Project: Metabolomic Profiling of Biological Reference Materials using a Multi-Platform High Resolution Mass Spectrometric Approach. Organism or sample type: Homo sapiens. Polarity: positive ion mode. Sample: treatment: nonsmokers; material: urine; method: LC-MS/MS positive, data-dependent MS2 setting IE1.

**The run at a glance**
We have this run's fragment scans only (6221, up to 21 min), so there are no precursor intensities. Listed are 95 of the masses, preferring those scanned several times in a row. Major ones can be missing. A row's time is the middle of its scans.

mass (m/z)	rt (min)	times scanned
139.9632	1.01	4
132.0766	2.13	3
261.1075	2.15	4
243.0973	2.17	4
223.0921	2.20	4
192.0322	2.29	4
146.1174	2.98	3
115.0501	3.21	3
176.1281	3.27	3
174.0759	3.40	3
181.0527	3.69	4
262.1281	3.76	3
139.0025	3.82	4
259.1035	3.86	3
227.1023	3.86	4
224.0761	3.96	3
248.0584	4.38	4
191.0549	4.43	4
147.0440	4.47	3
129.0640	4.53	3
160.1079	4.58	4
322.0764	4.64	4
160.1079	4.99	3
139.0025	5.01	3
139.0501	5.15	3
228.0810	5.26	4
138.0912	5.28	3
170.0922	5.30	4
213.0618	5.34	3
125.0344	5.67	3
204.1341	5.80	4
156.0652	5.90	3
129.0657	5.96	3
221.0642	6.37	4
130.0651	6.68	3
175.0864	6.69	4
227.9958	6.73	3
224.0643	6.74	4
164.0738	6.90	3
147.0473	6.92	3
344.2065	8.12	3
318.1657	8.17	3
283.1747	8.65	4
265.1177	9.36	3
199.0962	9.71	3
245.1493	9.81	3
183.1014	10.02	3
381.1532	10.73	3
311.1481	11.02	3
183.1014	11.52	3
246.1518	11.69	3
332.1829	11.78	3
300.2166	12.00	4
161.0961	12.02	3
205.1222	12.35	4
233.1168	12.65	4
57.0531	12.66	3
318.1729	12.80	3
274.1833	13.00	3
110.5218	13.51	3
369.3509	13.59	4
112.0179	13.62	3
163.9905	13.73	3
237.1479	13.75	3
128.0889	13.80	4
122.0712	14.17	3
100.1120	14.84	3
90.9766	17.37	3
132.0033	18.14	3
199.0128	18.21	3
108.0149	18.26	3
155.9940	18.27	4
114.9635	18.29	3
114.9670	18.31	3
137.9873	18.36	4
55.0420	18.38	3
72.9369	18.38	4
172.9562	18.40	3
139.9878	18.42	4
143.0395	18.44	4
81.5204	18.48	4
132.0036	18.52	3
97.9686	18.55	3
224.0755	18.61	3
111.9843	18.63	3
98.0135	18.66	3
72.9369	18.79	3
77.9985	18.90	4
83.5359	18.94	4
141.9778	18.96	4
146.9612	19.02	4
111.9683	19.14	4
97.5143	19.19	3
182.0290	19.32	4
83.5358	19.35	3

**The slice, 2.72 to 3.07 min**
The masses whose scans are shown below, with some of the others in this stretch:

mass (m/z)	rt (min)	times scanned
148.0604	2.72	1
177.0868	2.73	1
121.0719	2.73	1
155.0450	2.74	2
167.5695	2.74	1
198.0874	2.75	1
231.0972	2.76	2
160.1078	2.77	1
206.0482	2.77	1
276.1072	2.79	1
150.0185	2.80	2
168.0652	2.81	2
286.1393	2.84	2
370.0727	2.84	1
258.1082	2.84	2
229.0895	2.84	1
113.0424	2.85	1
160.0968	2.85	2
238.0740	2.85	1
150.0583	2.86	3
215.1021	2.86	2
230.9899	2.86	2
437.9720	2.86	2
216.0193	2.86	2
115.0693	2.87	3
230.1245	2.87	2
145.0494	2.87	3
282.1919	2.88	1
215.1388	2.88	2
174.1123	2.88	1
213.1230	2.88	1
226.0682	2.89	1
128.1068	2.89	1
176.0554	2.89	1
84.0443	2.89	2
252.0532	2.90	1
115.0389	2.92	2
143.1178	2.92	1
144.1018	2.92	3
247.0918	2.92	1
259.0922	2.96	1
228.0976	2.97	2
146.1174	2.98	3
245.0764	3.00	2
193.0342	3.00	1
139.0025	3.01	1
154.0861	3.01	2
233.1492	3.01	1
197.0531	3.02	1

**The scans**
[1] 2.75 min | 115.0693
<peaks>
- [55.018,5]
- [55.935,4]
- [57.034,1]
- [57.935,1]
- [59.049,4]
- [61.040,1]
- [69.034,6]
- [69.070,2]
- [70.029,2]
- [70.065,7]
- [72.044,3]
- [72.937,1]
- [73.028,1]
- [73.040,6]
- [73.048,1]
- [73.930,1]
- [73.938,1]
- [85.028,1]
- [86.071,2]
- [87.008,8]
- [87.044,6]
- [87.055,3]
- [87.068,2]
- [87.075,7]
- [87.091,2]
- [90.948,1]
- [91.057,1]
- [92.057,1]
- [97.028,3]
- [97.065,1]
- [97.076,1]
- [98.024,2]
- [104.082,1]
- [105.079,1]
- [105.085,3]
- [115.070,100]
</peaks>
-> Ion formula C4H8N3O+; adduct and structure open. What was isolated is the M+1 isotope of that ion.

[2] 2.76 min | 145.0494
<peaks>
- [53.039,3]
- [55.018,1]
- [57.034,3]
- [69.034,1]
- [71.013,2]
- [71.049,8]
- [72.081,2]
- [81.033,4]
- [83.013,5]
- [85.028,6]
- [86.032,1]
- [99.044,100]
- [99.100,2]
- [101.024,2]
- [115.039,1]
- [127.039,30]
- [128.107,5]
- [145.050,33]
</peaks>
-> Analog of 3-Methylglutaric acid (CC(CC(=O)O)CC(=O)O); mass difference -2.0157, -H2. That gives C6H8O4 ([M+H]+). Likely change: two fewer hydrogens (one more ring or double bond). Treat the relationship as a lead only.
Fragment ions: 53.039 C4H5+ (C2H4O4 lost); 57.034 C3H5O+ (C3H4O3 lost); 69.034 C4H5O+ (C2H4O3 lost); 81.033 C5H5O+ (CH2O2 + H2O lost); 99.044 C5H7O2+ (CH2O2 lost); 127.039 C6H7O3+ (H2O lost); 145.050 precursor

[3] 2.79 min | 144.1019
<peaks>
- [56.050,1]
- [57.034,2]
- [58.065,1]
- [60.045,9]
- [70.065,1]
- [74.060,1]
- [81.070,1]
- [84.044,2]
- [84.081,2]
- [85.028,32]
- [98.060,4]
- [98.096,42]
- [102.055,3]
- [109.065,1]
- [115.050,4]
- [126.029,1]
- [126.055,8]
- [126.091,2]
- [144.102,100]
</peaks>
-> Ion formula C7H14NO2+; adduct and structure open. (p = 1.00).
Fragment ions: 60.045 C2H6NO+ (C5H8O lost); 84.044 C4H6NO+ (C3H8O lost); 85.028 C4H5O2+ (C3H9N lost); 98.060 C5H8NO+ (C2H6O lost); 98.096 C6H12N+ (CH2O2 lost); 102.055 C4H8NO2+ (C3H6 lost); 126.091 C7H12NO+ (H2O lost); 144.102 precursor

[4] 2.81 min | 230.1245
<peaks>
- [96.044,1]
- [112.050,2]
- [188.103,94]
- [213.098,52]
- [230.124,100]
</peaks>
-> Ion formula C8H16N5O3+; adduct and structure open. (p = 0.95).
Fragment ions: 188.103 C7H14N3O3+ (CH2N2 lost); 213.098 C8H13N4O3+ (NH3 lost); 230.124 precursor

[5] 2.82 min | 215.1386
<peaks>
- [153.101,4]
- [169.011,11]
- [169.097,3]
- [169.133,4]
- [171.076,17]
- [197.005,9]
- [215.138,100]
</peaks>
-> [M+H]+ of C10H18N2O3; best candidate, uncertain: 1-(diethylcarbamoyl)pyrrolidine-2-carboxylic acid, CCN(CC)C(=O)N1CCCC1C(=O)O. (p = 0.59). Likely class: Carboxylic acids and derivatives. A better scan would help confirm this.
Possible structures for C10H18N2O3 [M+H]+ (probability): 1-(diethylcarbamoyl)pyrrolidine-2-carboxylic acid, CCN(CC)C(=O)N1CCCC1C(=O)O 59%; none of these 41%
Fragment ions: 153.101 C8H13N2O+ (C2H6O2 lost); 169.097 C8H13N2O2+ (C2H6O lost); 169.133 C9H17N2O+ (CH2O2 lost); 171.076 C7H11N2O3+ (C3H8 lost); 215.138 precursor

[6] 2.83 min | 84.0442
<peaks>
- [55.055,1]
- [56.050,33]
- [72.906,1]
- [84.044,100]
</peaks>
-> C4H6NO+; most likely C4H5NO as [M+H]+. No structure assigned. (p = 0.80).
Fragment ions: 56.050 C3H6N+ (CO lost); 84.044 precursor

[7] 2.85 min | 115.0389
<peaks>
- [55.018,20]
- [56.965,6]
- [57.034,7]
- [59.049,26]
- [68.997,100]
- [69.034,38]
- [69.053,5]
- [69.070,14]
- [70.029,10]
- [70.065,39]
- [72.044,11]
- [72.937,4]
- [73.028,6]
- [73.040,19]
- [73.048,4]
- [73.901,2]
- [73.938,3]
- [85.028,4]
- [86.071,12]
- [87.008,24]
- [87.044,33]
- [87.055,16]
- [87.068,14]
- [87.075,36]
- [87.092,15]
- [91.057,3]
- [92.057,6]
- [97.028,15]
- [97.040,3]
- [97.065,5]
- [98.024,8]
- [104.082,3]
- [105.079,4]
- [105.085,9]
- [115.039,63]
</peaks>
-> Mass differences fit CO to 87.044, C2H4 to 87.008, CH2O2 to 69.034, C2H6O to 68.997. By mass alone: 97.028 C5H5O2+, 87.044 C4H7O2+, 87.008 C3H3O3+, 73.040 C2H5N2O+, 73.028 C3H5O2+, 70.029 C3H4NO+, 69.034 C4H5O+, 59.049 C3H7O+, 57.034 C3H5O+, 55.018 C3H3O+. No formula scored well. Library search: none.

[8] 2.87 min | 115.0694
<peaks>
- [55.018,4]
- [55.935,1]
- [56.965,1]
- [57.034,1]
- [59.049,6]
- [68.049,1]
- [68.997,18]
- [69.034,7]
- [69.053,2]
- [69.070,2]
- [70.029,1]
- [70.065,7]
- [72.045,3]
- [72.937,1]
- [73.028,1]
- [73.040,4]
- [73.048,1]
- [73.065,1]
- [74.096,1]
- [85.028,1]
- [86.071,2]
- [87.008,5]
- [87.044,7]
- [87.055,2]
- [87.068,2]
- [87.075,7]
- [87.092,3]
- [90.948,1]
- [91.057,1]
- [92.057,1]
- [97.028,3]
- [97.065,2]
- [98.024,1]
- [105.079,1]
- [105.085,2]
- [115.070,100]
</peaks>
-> Ion formula C4H8N3O+; adduct and structure open. What was isolated is the M+1 isotope of that ion.

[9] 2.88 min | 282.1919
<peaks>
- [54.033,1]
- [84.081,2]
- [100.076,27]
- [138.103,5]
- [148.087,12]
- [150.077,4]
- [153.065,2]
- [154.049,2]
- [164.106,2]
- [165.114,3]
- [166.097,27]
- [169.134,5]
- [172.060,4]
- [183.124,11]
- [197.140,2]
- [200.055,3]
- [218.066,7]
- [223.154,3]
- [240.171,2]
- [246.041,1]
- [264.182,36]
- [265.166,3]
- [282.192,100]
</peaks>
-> Ion formula C13H24N5O2+; adduct and structure open. (p = 0.95).
Fragment ions: 84.081 C5H10N+; 100.076 C5H10NO+; 138.103 C7H12N3+; 148.087 C8H10N3+; 150.077 C6H8N5+; 153.065 C7H9N2O2+; 165.114 C8H13N4+; 166.097 C8H12N3O+; 169.134 C9H17N2O+; 183.124 C8H15N4O+ (C5H9NO lost); 197.140 C9H17N4O+ (C4H7NO lost); 223.154 C11H19N4O+ (C2H5NO lost); 240.171 C12H22N3O2+ (CH2N2 lost); 264.182 C13H22N5O+ (H2O lost); 265.166 C13H21N4O2+ (NH3 lost); 282.192 precursor

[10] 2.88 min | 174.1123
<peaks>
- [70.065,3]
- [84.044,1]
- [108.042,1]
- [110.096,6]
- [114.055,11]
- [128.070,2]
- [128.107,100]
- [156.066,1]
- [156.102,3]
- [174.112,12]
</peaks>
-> Ion formula C8H16NO3+; adduct and structure open. (p = 1.00). Likely class: Carboxylic acids and derivatives.
Possible structures for C8H15NO3 [M+H]+ (probability): CC(C)CC(NCC=O)C(=O)O (in silico) 14%; none of these 86%
Fragment ions: 110.096 C7H12N+ (CH2O2 + H2O lost); 114.055 C5H8NO2+ (C3H8O lost); 128.107 C7H14NO+ (CH2O2 lost); 174.112 precursor

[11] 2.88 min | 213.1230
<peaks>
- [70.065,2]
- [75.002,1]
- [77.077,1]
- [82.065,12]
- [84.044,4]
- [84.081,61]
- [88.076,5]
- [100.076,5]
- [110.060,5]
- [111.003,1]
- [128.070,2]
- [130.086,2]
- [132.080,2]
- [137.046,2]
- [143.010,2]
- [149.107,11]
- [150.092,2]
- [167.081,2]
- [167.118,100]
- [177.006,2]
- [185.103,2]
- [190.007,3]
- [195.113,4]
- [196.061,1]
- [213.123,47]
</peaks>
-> C10H17N2O3+; most likely C10H16N2O3 as [M+H]+. No structure assigned. (p = 0.88). Likely class: Carboxylic acids and derivatives.
Fragment ions: 82.065 C5H8N+; 84.081 C5H10N+; 88.076 C4H10NO+; 100.076 C5H10NO+; 110.060 C6H8NO+; 149.107 C9H13N2+ (CH2O2 + H2O lost); 167.118 C9H15N2O+ (CH2O2 lost); 213.123 precursor

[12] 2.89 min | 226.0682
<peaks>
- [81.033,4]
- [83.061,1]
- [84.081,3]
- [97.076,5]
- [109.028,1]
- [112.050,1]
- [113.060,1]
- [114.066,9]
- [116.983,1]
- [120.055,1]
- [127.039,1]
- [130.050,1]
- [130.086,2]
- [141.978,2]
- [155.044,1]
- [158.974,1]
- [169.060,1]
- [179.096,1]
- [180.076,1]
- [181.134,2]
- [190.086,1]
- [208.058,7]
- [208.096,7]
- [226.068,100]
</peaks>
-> Ion formula C8H13NNaO5+; adduct and structure open. This ion alone may not settle the call.

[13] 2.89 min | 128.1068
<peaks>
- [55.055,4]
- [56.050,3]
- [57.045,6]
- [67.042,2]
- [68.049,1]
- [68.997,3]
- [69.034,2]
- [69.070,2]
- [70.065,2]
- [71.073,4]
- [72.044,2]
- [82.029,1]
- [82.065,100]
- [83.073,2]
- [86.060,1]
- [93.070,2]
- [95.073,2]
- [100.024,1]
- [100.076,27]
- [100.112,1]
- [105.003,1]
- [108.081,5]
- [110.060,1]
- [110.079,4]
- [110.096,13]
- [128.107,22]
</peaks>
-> Ion formula C7H14NO+; adduct and structure open. (p = 0.99).
Fragment ions: 55.055 C4H7+ (C3H7NO lost); 82.065 C5H8N+ (C2H6O lost); 100.076 C5H10NO+ (C2H4 lost); 110.096 C7H12N+ (H2O lost); 128.107 precursor

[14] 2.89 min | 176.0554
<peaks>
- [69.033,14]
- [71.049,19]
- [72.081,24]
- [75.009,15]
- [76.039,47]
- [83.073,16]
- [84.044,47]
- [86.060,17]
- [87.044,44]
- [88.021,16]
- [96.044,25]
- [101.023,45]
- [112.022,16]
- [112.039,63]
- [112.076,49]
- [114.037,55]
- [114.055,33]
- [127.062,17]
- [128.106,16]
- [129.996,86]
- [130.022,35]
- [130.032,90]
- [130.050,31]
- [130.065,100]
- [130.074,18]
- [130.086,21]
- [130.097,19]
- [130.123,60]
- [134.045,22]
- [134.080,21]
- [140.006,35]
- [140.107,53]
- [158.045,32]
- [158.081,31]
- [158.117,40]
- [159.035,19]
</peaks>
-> C6H10NO5+; most likely C6H9NO5 as [M+H]+. No structure assigned.

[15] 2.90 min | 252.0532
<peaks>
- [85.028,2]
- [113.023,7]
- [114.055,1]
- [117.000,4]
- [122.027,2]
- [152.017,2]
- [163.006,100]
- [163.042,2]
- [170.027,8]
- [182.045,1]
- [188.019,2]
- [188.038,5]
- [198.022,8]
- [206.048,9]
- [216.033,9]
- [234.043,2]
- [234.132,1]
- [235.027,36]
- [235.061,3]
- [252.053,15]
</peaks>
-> Ion formula C8H14NO6S+; adduct and structure open. (p = 1.00). Likely class: Carboxylic acids and derivatives.
Fragment ions: 113.023 C5H5O3+; 163.006 C5H7O4S+ (C3H7NO2 lost); 170.027 C7H8NO2S+; 188.038 C7H10NO3S+ (CH2O2 + H2O lost); 198.022 C8H8NO3S+ (3 H2O lost); 206.048 C7H12NO4S+ (CH2O2 lost); 216.033 C8H10NO4S+ (2 H2O lost); 235.027 C8H11O6S+ (NH3 lost); 252.053 precursor

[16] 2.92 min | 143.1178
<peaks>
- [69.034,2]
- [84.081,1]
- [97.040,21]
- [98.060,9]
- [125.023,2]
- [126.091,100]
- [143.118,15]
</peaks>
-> Ion formula C7H15N2O+; adduct and structure open. (p = 1.00).
Fragment ions: 98.060 C5H8NO+ (C2H7N lost); 126.091 C7H12NO+ (NH3 lost); 143.118 precursor

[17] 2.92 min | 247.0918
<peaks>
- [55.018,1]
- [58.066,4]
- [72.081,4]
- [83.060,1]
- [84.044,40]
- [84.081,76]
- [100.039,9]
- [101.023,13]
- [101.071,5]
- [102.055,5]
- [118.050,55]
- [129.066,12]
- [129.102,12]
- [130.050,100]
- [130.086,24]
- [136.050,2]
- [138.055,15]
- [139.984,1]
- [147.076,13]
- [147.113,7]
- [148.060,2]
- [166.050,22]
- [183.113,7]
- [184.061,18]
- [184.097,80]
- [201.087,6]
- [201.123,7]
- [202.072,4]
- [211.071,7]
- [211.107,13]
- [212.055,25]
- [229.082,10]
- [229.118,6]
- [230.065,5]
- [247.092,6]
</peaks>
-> C9H15N2O6+; most likely C9H14N2O6 as [M+H]+. No structure assigned. (p = 0.99). Likely class: Carboxylic acids and derivatives.
Possible structures for C9H14N2O6 [M+H]+ (probability): succinylglutamine, NC(=O)CCC(NC(=O)CCC(=O)O)C(=O)O 43%; 2-[(4-amino-4-oxobutanoyl)amino]pentanedioic acid, NC(=O)CCC(=O)NC(CCC(=O)O)C(=O)O 8%; none of these 49%
Fragment ions: 84.044 C4H6NO+; 84.081 C5H10N+; 100.039 C4H6NO2+; 101.023 C4H5O3+; 101.071 C4H9N2O+; 102.055 C4H8NO2+; 118.050 C4H8NO3+; 129.066 C5H9N2O2+; 129.102 C6H13N2O+; 130.050 C5H8NO3+; 130.086 C6H12NO2+; 138.055 C7H8NO2+; 147.076 C5H11N2O3+; 147.113 C6H15N2O2+ (C3O4 lost); 166.050 C8H8NO3+; 184.061 C8H10NO4+ (CH5NO2 lost); 201.087 C8H13N2O4+ (CH2O2 lost); 211.071 C9H11N2O4+ (2 H2O lost); 212.055 C9H10NO5+ (H2O + NH3 lost); 229.082 C9H13N2O5+ (H2O lost); 230.065 C9H12NO6+ (NH3 lost); 247.092 precursor

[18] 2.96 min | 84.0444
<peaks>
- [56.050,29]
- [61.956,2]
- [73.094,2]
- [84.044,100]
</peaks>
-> Tentative composition C4H6NO+. May be an in-source fragment. (p = 0.89).
Fragment ions: 56.050 C3H6N+ (CO lost); 84.044 precursor

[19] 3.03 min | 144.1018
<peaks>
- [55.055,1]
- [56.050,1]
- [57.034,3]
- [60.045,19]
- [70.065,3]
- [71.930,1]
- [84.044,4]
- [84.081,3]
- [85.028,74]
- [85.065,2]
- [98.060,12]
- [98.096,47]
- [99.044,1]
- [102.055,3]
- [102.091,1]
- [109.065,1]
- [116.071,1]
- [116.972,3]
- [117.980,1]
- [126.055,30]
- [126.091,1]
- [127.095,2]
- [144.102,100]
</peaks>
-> Ion formula C7H14NO2+; adduct and structure open. (p = 1.00).
Fragment ions: 57.034 C3H5O+ (C4H9NO lost); 60.045 C2H6NO+ (C5H8O lost); 84.044 C4H6NO+ (C3H8O lost); 84.081 C5H10N+ (C2H4O2 lost); 85.028 C4H5O2+ (C3H9N lost); 98.060 C5H8NO+ (C2H6O lost); 98.096 C6H12N+ (CH2O2 lost); 144.102 precursor

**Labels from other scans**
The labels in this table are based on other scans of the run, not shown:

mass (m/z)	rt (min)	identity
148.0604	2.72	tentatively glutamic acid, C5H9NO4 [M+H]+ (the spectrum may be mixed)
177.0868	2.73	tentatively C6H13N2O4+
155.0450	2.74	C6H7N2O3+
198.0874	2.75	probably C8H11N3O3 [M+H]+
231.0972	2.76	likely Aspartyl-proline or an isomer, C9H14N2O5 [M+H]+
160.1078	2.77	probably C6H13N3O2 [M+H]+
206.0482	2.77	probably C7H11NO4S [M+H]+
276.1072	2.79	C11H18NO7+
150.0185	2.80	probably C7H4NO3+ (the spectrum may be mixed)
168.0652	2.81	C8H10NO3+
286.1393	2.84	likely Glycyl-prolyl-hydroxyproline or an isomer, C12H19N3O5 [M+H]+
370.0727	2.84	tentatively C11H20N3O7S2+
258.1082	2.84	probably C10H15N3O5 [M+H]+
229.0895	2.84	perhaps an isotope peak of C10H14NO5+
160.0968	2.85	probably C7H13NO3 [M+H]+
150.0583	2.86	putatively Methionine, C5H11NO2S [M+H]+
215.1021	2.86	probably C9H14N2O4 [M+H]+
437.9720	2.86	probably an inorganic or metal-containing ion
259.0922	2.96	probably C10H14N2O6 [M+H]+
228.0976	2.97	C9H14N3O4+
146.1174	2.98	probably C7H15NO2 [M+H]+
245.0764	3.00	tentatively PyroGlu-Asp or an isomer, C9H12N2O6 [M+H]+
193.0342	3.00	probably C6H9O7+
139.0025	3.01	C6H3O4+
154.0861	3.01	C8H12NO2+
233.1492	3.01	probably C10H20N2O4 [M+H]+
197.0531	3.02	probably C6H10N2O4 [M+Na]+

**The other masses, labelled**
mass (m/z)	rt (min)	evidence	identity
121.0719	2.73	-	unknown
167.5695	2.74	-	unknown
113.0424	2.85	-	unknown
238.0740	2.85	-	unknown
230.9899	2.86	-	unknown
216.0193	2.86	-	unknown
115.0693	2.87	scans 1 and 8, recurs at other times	perhaps an isotope peak of C4H8N3O+ (perhaps background, or a peak's tail)
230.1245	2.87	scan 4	C8H16N5O3+
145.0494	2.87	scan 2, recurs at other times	probably C6H8O4 [M+H]+ (perhaps background, or a peak's tail)
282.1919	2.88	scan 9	C13H24N5O2+
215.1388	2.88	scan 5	tentatively 1-(diethylcarbamoyl)pyrrolidine-2-carboxylic acid, C10H18N2O3 [M+H]+
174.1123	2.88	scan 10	C8H16NO3+
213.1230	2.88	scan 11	probably C10H16N2O3 [M+H]+
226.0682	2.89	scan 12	probably C8H13NNaO5+
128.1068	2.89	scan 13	C7H14NO+
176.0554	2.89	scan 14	probably C6H9NO5 [M+H]+
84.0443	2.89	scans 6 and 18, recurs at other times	probably C4H5NO [M+H]+ (perhaps background, or a peak's tail)
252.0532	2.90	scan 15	C8H14NO6S+
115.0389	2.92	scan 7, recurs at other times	unknown (perhaps background, or a peak's tail)
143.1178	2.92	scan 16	C7H15N2O+
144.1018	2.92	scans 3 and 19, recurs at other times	C7H14NO2+ (perhaps background, or a peak's tail)
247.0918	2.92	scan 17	probably C9H14N2O6 [M+H]+